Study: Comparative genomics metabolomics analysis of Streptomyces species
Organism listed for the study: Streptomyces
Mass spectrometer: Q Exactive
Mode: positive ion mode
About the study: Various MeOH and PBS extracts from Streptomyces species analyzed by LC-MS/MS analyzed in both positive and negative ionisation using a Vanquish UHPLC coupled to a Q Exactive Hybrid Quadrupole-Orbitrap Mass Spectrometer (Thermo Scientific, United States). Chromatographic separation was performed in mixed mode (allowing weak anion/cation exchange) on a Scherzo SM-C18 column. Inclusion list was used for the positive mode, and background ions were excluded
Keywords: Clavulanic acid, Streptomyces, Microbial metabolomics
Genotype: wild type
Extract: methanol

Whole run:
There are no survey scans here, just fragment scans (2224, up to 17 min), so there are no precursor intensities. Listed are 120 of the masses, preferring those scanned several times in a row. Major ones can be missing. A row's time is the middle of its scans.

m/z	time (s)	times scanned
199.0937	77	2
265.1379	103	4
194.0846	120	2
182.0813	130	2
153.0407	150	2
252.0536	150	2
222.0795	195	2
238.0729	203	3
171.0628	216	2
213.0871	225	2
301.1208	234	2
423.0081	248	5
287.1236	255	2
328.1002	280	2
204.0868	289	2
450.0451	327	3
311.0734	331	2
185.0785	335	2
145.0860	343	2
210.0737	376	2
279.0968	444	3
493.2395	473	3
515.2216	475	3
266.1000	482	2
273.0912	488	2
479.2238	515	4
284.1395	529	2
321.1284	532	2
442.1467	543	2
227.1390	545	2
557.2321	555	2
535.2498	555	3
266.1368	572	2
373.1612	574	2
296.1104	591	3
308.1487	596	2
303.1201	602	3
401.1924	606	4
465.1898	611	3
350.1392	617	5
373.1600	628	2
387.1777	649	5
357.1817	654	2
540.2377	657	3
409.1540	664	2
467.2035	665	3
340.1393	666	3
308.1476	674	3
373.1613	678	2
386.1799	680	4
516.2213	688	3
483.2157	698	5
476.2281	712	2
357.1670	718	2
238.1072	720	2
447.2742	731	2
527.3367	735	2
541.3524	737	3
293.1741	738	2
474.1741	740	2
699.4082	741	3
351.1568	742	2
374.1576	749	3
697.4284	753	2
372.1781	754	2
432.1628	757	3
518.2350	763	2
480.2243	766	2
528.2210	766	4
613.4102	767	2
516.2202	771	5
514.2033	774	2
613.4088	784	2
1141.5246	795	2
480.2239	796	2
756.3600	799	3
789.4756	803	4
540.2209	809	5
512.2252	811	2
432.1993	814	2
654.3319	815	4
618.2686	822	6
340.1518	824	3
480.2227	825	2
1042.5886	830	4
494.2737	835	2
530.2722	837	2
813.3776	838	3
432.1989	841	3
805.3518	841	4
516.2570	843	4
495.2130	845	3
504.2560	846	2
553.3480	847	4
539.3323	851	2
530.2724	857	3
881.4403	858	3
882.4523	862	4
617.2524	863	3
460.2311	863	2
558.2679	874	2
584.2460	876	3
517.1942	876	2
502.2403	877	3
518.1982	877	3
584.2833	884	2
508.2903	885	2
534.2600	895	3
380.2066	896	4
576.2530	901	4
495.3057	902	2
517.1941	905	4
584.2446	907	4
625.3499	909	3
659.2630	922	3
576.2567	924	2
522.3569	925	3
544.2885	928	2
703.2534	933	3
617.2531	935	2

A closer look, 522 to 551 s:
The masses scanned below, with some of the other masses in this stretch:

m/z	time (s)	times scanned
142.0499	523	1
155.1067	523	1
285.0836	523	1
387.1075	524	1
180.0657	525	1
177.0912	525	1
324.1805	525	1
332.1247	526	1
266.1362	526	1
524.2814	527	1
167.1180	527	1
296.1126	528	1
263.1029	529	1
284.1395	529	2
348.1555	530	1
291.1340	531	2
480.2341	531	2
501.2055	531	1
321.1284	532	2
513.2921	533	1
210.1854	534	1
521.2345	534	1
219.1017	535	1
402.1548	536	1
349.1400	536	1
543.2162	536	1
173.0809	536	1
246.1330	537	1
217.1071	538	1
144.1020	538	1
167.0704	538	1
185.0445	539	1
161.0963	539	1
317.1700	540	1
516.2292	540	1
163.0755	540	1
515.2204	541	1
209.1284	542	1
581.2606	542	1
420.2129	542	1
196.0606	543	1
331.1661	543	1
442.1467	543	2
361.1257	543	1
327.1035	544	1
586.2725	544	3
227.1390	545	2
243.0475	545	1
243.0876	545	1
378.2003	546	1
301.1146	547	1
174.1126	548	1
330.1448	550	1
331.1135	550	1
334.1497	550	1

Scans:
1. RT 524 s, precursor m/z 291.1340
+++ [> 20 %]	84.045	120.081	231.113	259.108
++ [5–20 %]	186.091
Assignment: [M+H]+ of C15H18N2O4; a weak lead is COC(=O)CCC1NC(=O)C(Cc2ccccc2)NC1=O or something close to it.
Fragment ions:
- 84.045 = C4H6NO+
- 120.081 = C8H10N+
- 186.091 = C12H12NO+
- 231.113 = C13H15N2O2+ loss of C2H4O2
- 259.108 = C14H15N2O3+ loss of CH4O

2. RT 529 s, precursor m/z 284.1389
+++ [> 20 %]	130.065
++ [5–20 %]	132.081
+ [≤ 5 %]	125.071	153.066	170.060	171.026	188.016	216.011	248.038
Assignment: Neutral formula C16H17N3O2 ([M+H]+); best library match cyclo(L-Trp-L-Pro), SMILES O=C1C(Cc2c[nH]c3ccccc23)NC(=O)C2CCCN12. Stereochemistry is not determined.
Fragment ions:
- 125.071 = C6H9N2O+
- 130.065 = C9H8N+ indolylmethyl (quinolinium)
- 132.081 = C9H10N+ (*Cc1c[nH]c2ccccc12)
- 153.066 = C7H9N2O2+ (*C1NC(=O)C2CCCN2C1=O)
- 170.060 = C11H8NO+

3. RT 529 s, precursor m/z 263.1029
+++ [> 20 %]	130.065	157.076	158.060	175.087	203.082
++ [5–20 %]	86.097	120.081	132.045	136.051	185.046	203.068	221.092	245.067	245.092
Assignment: C13H15N2O4+; most likely C13H14N2O4 as [M+H]+. No structure assigned. Likely class: Indoles and derivatives.
Structure candidates for C13H14N2O4 [M+H]+, most likely first:
- 40% CC(=O)N1C(C(=O)O)CC2(O)c3ccccc3NC12
- 16% 2-acetamido-3-(2-oxo-1,3-dihydroindol-3-yl)propanoic acid, CC(=O)NC(CC1C(=O)Nc2ccccc21)C(=O)O
- 44% other
Fragment ions:
- 120.081 = C8H10N+
- 130.065 = C9H8N+
- 132.045 = C8H6NO+
- 157.076 = C10H9N2+
- 158.060 = C10H8NO+
- 175.087 = C10H11N2O+ loss of C3H4O3
- 203.082 = C11H11N2O2+ loss of C2H4O2
- 221.092 = C11H13N2O3+ loss of C2H2O
- 245.092 = C13H13N2O3+ loss of H2O

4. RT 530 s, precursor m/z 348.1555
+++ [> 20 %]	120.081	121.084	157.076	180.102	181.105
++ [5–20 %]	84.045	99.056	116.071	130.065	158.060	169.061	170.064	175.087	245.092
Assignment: Best ion formula, uncertain: C17H22N3O5+.
Fragment ions:
- 84.045 = C4H6NO+
- 99.056 = C4H7N2O+
- 116.071 = C5H10NO2+
- 120.081 = C8H10N+
- 130.065 = C9H8N+
- 157.076 = C10H9N2+
- 158.060 = C10H8NO+
- 169.061 = C7H9N2O3+
- 175.087 = C10H11N2O+
- 180.102 = C10H14NO2+
- 245.092 = C13H13N2O3+

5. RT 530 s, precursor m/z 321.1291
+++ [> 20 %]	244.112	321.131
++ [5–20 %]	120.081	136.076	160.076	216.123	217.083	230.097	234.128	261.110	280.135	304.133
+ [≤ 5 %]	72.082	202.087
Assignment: By mass alone: 120.081 C8H10N+, 72.082 C4H10N+. Possible markers: 120.081 (phenylalanine immonium).

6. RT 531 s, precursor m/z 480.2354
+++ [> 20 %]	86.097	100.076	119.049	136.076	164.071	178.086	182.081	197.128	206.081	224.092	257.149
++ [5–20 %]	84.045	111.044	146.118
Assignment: C23H34N3O8+; most likely C23H33N3O8 as [M+H]+. No structure assigned.
Fragment ions:
- 84.045 = C4H6NO+
- 86.097 = C5H12N+
- 100.076 = C5H10NO+
- 111.044 = C6H7O2+
- 119.049 = C8H7O+
- 136.076 = C8H10NO+
- 146.118 = C7H16NO2+
- 164.071 = C9H10NO2+
- 178.086 = C10H12NO2+
- 182.081 = C9H12NO3+
- 197.128 = C10H17N2O2+
- 206.081 = C11H12NO3+
- 224.092 = C11H14NO4+
- 257.149 = C12H21N2O4+

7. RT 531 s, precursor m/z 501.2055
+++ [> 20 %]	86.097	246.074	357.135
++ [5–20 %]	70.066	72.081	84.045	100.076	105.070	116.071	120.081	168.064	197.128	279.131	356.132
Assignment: Best ion formula, uncertain: C20H34N2NaO11+. A better scan would help confirm this.
Fragment ions:
- 70.066 = C4H8N+
- 72.081 = C4H10N+
- 84.045 = C4H6NO+
- 86.097 = C5H12N+
- 100.076 = C5H10NO+
- 105.070 = C8H9+
- 116.071 = C5H10NO2+
- 120.081 = C8H10N+
- 168.064 = C6H11NNaO3+
- 197.128 = C10H17N2O2+
- 246.074 = C11H13NNaO4+
- 279.131 = C12H20N2NaO4+
- 356.132 = C14H23NNaO8+

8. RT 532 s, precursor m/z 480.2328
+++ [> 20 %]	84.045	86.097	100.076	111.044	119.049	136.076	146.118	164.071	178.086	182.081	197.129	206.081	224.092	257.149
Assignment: C23H34N3O8+; most likely C23H33N3O8 as [M+H]+. No structure assigned.
Fragment ions:
- 84.045 = C4H6NO+
- 86.097 = C5H12N+
- 100.076 = C5H10NO+
- 111.044 = C6H7O2+
- 119.049 = C8H7O+
- 136.076 = C8H10NO+
- 146.118 = C7H16NO2+
- 164.071 = C9H10NO2+
- 178.086 = C10H12NO2+
- 182.081 = C9H12NO3+
- 197.129 = C10H17N2O2+
- 206.081 = C11H12NO3+
- 224.092 = C11H14NO4+
- 257.149 = C12H21N2O4+

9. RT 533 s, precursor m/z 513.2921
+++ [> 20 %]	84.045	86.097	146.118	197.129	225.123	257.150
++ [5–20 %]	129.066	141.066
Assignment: Composition C24H41N4O8+; not identified further.
Fragment ions:
- 84.045 = C4H6NO+
- 86.097 = C5H12N+
- 129.066 = C5H9N2O2+
- 141.066 = C6H9N2O2+
- 146.118 = C7H16NO2+
- 197.129 = C10H17N2O2+
- 225.123 = C11H17N2O3+
- 257.150 = C12H21N2O4+

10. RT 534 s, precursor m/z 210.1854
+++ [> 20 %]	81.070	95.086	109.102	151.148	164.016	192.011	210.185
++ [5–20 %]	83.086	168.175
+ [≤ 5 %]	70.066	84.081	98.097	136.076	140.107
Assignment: Composition C13H24NO+; not identified further.
Structure candidates for C13H23NO [M+H]+, most likely first:
- 12% N-[(2E,4E)-undeca-2,4-dienyl]acetamide, CCCCCCC=CC=CCNC(C)=O
- 88% other
Fragment ions:
- 81.070 = C6H9+
- 83.086 = C6H11+
- 95.086 = C7H11+
- 98.097 = C6H12N+
- 109.102 = C8H13+
- 151.148 = C11H19+ loss of C2H5NO
- 168.175 = C11H22N+ loss of C2H2O
- 210.185 = C13H24NO+ (precursor)

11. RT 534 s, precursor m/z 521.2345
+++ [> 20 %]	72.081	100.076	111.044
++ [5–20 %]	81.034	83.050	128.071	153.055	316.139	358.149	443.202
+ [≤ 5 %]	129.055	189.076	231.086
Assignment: C22H37N2O12+; most likely C22H36N2O12 as [M+H]+. No structure assigned.
Fragment ions:
- 72.081 = C4H10N+
- 81.034 = C5H5O+
- 83.050 = C5H7O+
- 100.076 = C5H10NO+
- 111.044 = C6H7O2+
- 128.071 = C6H10NO2+
- 153.055 = C8H9O3+
- 231.086 = C10H15O6+
- 316.139 = C14H22NO7+
- 358.149 = C16H24NO8+
- 443.202 = C20H31N2O9+ loss of C2H6O3

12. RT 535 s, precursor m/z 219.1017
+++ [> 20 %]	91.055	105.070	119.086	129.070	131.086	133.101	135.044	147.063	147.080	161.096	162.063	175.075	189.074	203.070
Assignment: Composition C13H15O3+; not identified further.
Fragment ions:
- 91.055 = C7H7+
- 105.070 = C8H9+
- 119.086 = C9H11+
- 129.070 = C10H9+ loss of C3H6O3
- 131.086 = C10H11+ loss of C3H4O3
- 133.101 = C10H13+ loss of C3H2O3
- 135.044 = C8H7O2+ loss of C5H8O
- 147.080 = C10H11O+ loss of C3H4O2
- 161.096 = C11H13O+ loss of C2H2O2
- 203.070 = C12H11O3+ loss of CH4

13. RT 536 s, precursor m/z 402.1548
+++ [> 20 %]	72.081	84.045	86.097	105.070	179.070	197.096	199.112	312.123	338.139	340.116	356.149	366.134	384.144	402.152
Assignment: C21H24NO7+; most likely C21H23NO7 as [M+H]+. No structure assigned.
Fragment ions:
- 72.081 = C4H10N+
- 84.045 = C4H6NO+
- 86.097 = C5H12N+
- 105.070 = C8H9+
- 179.070 = C10H11O3+
- 197.096 = C14H13O+
- 199.112 = C14H15O+
- 312.123 = C18H18NO4+ loss of C3H6O3
- 338.139 = C20H20NO4+ loss of CH2O2 + H2O
- 356.149 = C20H22NO5+ loss of CH2O2
- 366.134 = C21H20NO5+ loss of 2 H2O
- 384.144 = C21H22NO6+ loss of H2O
- 402.152 = C21H24NO7+ (precursor)

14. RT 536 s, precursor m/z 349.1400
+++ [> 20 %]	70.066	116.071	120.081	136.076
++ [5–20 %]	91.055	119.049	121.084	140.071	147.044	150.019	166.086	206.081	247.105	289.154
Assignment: C17H21N2O6+; most likely C17H20N2O6 as [M+H]+. No structure assigned.
Fragment ions:
- 70.066 = C4H8N+
- 91.055 = C7H7+
- 116.071 = C5H10NO2+
- 119.049 = C8H7O+
- 120.081 = C8H10N+
- 136.076 = C8H10NO+
- 140.071 = C7H10NO2+
- 147.044 = C9H7O2+
- 150.019 = C7H4NO3+
- 166.086 = C9H12NO2+
- 206.081 = C11H12NO3+

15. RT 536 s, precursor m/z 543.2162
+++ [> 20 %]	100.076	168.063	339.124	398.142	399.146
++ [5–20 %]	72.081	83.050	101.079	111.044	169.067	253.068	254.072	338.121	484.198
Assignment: Elutes with scan 11, and the two masses fit one molecule, C22H36N2O12, as [M+H]+ there and [M+Na]+ here. So this ion is probably C22H36N2NaO12+.
Fragment ions:
- 72.081 = C4H10N+
- 83.050 = C5H7O+
- 100.076 = C5H10NO+
- 111.044 = C6H7O2+
- 168.063 = C6H11NNaO3+
- 253.068 = C10H14NaO6+
- 338.121 = C14H21NNaO7+
- 339.124 = C20H19O5+
- 398.142 = C16H25NNaO9+

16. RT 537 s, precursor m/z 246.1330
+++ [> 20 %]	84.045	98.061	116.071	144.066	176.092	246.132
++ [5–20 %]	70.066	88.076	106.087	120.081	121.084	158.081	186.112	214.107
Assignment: Level 3: related to the [M+H]+ ion of aminoadipic-acid-C4:0, CCCC(=O)NC(CCCC(=O)O)C(=O)O, with +CH2 (+14.0157 Da). (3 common, 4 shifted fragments) Formula C11H19NO5, [M+H]+. The formula is firmer than the structure.
Fragment ions:
- 84.045 = C4H6NO+
- 98.061 = C5H8NO+
- 116.071 = C5H10NO2+
- 144.066 = C6H10NO3+
- 176.092 = C7H14NO4+ loss of C4H6O
- 246.132 = C11H20NO5+ (precursor)

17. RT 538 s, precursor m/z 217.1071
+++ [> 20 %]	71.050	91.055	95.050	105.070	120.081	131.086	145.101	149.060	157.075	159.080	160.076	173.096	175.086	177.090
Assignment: Losses from the precursor: C6H10O4 to 71.050. By mass alone: 120.081 C8H10N+, 95.050 C6H7O+, 71.050 C4H7O+. Possible markers: 120.081 (phenylalanine immonium).

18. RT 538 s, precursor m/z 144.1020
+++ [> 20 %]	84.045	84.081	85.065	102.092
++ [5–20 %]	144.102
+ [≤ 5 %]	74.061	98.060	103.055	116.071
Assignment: Composition C7H14NO2+; not identified further.
Fragment ions:
- 84.045 = C4H6NO+ loss of C3H8O
- 84.081 = C5H10N+ loss of C2H4O2
- 85.065 = C5H9O+ loss of C2H5NO
- 102.092 = C5H12NO+ loss of C2H2O
- 144.102 = C7H14NO2+ (precursor)

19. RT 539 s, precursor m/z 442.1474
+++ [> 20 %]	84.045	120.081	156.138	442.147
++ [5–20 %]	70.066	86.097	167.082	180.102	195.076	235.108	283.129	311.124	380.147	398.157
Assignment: Losses from the precursor: CO2 to 398.157. By mass alone: 167.082 C8H11N2O2+, 156.138 C9H18NO+, 120.081 C8H10N+, 86.097 C5H12N+, 84.045 C4H6NO+, 70.066 C4H8N+. Possible markers: 120.081 (phenylalanine immonium), 86.097 (leucine or isoleucine immonium), 84.045 (glutamate or glutamine fragment). Candidate ion formulas, none certain: C19H20N7O6+ 0.33.

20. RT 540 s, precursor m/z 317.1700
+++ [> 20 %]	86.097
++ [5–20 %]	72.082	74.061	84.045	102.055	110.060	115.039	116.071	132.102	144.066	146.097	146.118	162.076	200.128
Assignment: Best ion formula, uncertain: C14H25N2O6+. A better scan would help confirm this.
Fragment ions:
- 72.082 = C4H10N+
- 74.061 = C3H8NO+
- 84.045 = C4H6NO+
- 86.097 = C5H12N+
- 102.055 = C4H8NO2+
- 110.060 = C6H8NO+
- 115.039 = C5H7O3+
- 116.071 = C5H10NO2+
- 132.102 = C6H14NO2+
- 144.066 = C6H10NO3+
- 146.097 = C10H12N+
- 146.118 = C7H16NO2+
- 162.076 = C6H12NO4+
- 200.128 = C10H18NO3+

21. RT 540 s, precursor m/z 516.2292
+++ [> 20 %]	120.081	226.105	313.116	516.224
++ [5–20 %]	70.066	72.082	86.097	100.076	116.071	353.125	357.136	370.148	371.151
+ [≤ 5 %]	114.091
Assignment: By mass alone: 120.081 C8H10N+, 116.071 C5H10NO2+, 114.091 C6H12NO+, 100.076 C5H10NO+, 86.097 C5H12N+, 72.082 C4H10N+. Possible markers: 120.081 (phenylalanine immonium), 86.097 (leucine or isoleucine immonium).

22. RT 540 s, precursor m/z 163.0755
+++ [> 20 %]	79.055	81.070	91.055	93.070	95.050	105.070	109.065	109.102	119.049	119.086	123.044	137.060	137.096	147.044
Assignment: Composition C10H11O2+; not identified further.
Fragment ions:
- 79.055 = C6H7+ loss of C4H4O2
- 81.070 = C6H9+ loss of C4H2O2
- 91.055 = C7H7+ loss of C3H4O2
- 93.070 = C7H9+ loss of C3H2O2
- 95.050 = C6H7O+ loss of C4H4O
- 105.070 = C8H9+ loss of C2H2O2
- 109.065 = C7H9O+ loss of C3H2O
- 119.049 = C8H7O+ loss of C2H4O
- 119.086 = C9H11+ loss of CO2
- 123.044 = C7H7O2+ loss of C3H4
- 137.060 = C8H9O2+ loss of C2H2
- 147.044 = C9H7O2+ loss of CH4

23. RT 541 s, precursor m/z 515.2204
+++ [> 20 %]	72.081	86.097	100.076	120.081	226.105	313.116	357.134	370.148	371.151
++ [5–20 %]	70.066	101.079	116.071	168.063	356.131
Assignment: By mass alone: 120.081 C8H10N+, 116.071 C5H10NO2+, 100.076 C5H10NO+, 86.097 C5H12N+, 72.081 C4H10N+, 70.066 C4H8N+. Possible markers: 120.081 (phenylalanine immonium), 86.097 (leucine or isoleucine immonium), 70.066 (proline immonium).

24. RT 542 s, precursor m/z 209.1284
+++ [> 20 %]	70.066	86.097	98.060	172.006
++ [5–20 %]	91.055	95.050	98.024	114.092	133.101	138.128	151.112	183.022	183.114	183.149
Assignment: Composition C11H17N2O2+; not identified further. A better scan would help confirm this.
Fragment ions:
- 70.066 = C4H8N+
- 86.097 = C5H12N+
- 91.055 = C7H7+
- 95.050 = C6H7O+
- 98.024 = C4H4NO2+
- 98.060 = C5H8NO+
- 114.092 = C6H12NO+ loss of C5H5NO
- 133.101 = C10H13+ loss of CH4N2O2
- 138.128 = C9H16N+ loss of C2HNO2
- 151.112 = C10H15O+ loss of CH2N2O
- 183.114 = C9H15N2O2+ loss of C2H2

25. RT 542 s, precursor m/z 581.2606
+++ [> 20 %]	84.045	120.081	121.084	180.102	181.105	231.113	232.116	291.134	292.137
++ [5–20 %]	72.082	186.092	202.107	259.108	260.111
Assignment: By mass alone: 120.081 C8H10N+, 84.045 C4H6NO+. Possible markers: 120.081 (phenylalanine immonium), 84.045 (glutamate or glutamine fragment).

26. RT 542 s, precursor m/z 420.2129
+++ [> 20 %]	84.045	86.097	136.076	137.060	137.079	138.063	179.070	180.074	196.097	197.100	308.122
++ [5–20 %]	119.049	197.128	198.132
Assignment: C21H30N3O6+; most likely C21H29N3O6 as [M+H]+. No structure assigned.
Fragment ions:
- 84.045 = C4H6NO+
- 86.097 = C5H12N+
- 119.049 = C8H7O+
- 136.076 = C8H10NO+
- 137.060 = C8H9O2+
- 179.070 = C10H11O3+
- 196.097 = C10H14NO3+
- 197.128 = C10H17N2O2+

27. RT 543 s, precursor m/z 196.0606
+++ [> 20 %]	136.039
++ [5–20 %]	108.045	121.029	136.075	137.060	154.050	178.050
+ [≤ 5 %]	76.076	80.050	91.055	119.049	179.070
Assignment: C9H10NO4+; most likely C9H9NO4 as [M+H]+. No structure assigned.
Structure candidates for C9H9NO4 [M+H]+, most likely first:
- 9% 4-acetamidosalicylic acid, CC(=O)Nc1ccc(C(=O)O)c(O)c1
- 7% N-Acetyl Mesalazine, CC(=O)Nc1ccc(O)c(C(=O)O)c1
- 3% 3-Acetamido-4-hydroxybenzoic acid, CC(=O)Nc1cc(C(=O)O)ccc1O
- 81% other
Fragment ions:
- 108.045 = C6H6NO+ loss of C3H4O3
- 121.029 = C7H5O2+ loss of C2H5NO2
- 136.039 = C7H6NO2+ loss of C2H4O2
- 137.060 = C8H9O2+ loss of CHNO2
- 154.050 = C7H8NO3+ loss of C2H2O
- 178.050 = C9H8NO3+ loss of H2O

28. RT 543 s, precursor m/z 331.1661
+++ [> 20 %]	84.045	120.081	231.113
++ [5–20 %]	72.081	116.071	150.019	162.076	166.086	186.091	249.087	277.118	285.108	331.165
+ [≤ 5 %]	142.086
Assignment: Best ion formula, uncertain: C18H23N2O4+.
Fragment ions:
- 72.081 = C4H10N+
- 84.045 = C4H6NO+
- 116.071 = C5H10NO2+
- 120.081 = C8H10N+
- 142.086 = C7H12NO2+
- 150.019 = C7H4NO3+
- 162.076 = C6H12NO4+
- 166.086 = C9H12NO2+
- 186.091 = C12H12NO+
- 231.113 = C13H15N2O2+
- 249.087 = C12H13N2O4+ loss of C6H10
- 277.118 = C14H17N2O4+ loss of C4H6
- 331.165 = C18H23N2O4+ (precursor)

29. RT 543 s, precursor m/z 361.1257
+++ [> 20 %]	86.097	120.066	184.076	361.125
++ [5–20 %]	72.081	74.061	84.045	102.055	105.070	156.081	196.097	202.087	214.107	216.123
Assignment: By mass alone: 156.081 C11H10N+, 120.066 C4H10NO3+, 105.070 C8H9+, 102.055 C4H8NO2+, 86.097 C5H12N+, 84.045 C4H6NO+, 74.061 C3H8NO+, 72.081 C4H10N+. Possible markers: 84.045 (glutamate or glutamine fragment). Candidate ion formulas, none certain: C15H25N2O4S2+ 0.32.

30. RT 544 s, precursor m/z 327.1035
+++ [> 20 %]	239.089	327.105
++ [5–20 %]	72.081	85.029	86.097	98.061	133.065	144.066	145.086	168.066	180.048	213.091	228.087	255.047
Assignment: By mass alone: 145.086 C7H13O3+, 98.061 C5H8NO+, 86.097 C5H12N+, 85.029 C4H5O2+, 72.081 C4H10N+. Possible markers: 86.097 (leucine or isoleucine immonium).

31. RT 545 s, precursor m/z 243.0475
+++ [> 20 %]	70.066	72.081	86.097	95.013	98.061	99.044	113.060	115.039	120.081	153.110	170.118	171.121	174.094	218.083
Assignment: By mass alone: 115.039 C5H7O3+, 113.060 C6H9O2+, 99.044 C5H7O2+.

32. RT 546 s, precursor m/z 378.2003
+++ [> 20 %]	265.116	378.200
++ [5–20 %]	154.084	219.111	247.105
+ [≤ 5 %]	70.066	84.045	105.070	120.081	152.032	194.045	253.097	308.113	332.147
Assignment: Best ion formula, uncertain: C17H29N3NaO5+.
Fragment ions:
- 70.066 = C4H8N+
- 84.045 = C4H6NO+
- 105.070 = C8H9+
- 120.081 = C8H10N+
- 152.032 = C5H7NNaO3+
- 154.084 = C6H13NNaO2+
- 194.045 = C9H8NO4+
- 219.111 = C10H16N2NaO2+
- 247.105 = C11H16N2NaO3+
- 265.116 = C11H18N2NaO4+
- 332.147 = C16H23NNaO5+ loss of CH6N2
- 378.200 = C17H29N3NaO5+ (precursor)

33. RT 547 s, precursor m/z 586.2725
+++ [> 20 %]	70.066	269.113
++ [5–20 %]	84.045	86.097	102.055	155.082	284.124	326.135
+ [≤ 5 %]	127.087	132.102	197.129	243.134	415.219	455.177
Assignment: C25H40N5O11+; most likely C25H39N5O11 as [M+H]+. No structure assigned.
Fragment ions:
- 70.066 = C4H8N+
- 84.045 = C4H6NO+
- 86.097 = C5H12N+
- 102.055 = C4H8NO2+
- 155.082 = C7H11N2O2+
- 197.129 = C10H17N2O2+
- 243.134 = C11H19N2O4+
- 269.113 = C12H17N2O5+
- 284.124 = C12H18N3O5+
- 326.135 = C14H20N3O6+
- 455.177 = C19H27N4O9+

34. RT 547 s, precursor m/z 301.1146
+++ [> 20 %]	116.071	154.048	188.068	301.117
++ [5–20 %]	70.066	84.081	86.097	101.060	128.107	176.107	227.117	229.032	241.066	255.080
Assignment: Candidate ion formulas, none certain: C11H17N4O6+ 0.51. If right, neutral C11H16N4O6, [M+H]+. If C11H17N4O6+: assigned product ions: 128.107 C7H14NO+, 116.071 C5H10NO2+, 101.060 C5H9O2+, 86.097 C5H12N+, 84.081 C5H10N+, 70.066 C4H8N+.

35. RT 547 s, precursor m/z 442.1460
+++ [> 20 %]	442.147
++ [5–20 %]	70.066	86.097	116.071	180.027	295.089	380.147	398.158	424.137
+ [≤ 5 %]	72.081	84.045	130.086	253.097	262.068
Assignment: Losses from the precursor: H2O to 424.137. By mass alone: 130.086 C6H12NO2+, 116.071 C5H10NO2+, 86.097 C5H12N+, 84.045 C4H6NO+, 72.081 C4H10N+. Possible markers: 86.097 (leucine or isoleucine immonium), 84.045 (glutamate or glutamine fragment).

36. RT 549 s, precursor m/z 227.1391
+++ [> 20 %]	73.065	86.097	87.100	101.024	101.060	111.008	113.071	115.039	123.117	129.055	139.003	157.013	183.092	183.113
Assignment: Best ion formula, uncertain: C11H19N2O3+.
Fragment ions:
- 73.065 = C4H9O+
- 86.097 = C5H12N+
- 101.024 = C4H5O3+
- 101.060 = C5H9O2+
- 111.008 = C5H3O3+
- 113.071 = C5H9N2O+
- 115.039 = C5H7O3+
- 123.117 = C9H15+
- 129.055 = C6H9O3+ loss of C5H10N2
- 183.113 = C9H15N2O2+ loss of C2H4O

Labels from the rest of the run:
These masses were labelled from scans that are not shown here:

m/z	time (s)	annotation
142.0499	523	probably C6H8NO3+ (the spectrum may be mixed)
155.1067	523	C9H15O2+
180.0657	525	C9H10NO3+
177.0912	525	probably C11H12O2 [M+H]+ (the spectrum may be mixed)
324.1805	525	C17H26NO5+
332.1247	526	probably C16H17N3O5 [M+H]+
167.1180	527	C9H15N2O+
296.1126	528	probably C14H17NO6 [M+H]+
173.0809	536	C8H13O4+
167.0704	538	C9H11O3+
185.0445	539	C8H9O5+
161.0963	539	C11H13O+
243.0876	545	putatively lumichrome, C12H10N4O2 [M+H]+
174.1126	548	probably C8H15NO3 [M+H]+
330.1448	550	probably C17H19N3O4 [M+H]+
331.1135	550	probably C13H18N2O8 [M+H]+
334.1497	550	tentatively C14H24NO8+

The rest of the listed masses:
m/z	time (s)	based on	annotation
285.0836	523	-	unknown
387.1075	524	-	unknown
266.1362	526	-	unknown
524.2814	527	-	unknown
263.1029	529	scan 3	probably C13H14N2O4 [M+H]+
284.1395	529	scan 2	putatively cyclo(L-Trp-L-Pro), C16H17N3O2 [M+H]+
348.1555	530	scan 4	tentatively C17H22N3O5+
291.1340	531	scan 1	tentatively COC(=O)CCC1NC(=O)C(Cc2ccccc2)NC1=O or an isomer, C15H18N2O4 [M+H]+
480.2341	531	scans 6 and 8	probably C23H33N3O8 [M+H]+
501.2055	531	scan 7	tentatively C20H34N2NaO11+
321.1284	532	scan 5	unknown
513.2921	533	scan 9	C24H41N4O8+
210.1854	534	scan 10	C13H24NO+
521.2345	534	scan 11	probably C22H36N2O12 [M+H]+
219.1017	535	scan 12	C13H15O3+
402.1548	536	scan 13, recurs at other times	probably C21H23NO7 [M+H]+ (perhaps background, or a peak's tail)
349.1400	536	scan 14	probably C17H20N2O6 [M+H]+
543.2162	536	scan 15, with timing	probably [M+Na]+ of the molecule that gives 521.2345 (C22H36N2O12)
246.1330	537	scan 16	probably C11H19NO5 [M+H]+
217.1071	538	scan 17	unknown
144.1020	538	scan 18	C7H14NO2+
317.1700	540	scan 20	tentatively C14H25N2O6+
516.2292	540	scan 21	unknown
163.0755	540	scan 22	C10H11O2+
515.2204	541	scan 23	unknown
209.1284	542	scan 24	probably C11H17N2O2+
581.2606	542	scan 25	unknown
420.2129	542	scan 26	probably C21H29N3O6 [M+H]+
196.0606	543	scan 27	probably C9H9NO4 [M+H]+
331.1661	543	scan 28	tentatively C18H23N2O4+
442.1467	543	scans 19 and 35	unknown
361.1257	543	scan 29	unknown
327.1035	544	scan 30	unknown
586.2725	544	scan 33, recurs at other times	probably C25H39N5O11 [M+H]+ (perhaps background, or a peak's tail)
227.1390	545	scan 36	tentatively C11H19N2O3+
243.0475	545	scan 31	unknown
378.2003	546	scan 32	tentatively C17H29N3NaO5+
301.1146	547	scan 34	unknown

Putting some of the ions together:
- At 534 s, 2 masses probably come from one molecule, C22H36N2O12: 521.2345 [M+H]+ and 543.2162 [M+Na]+.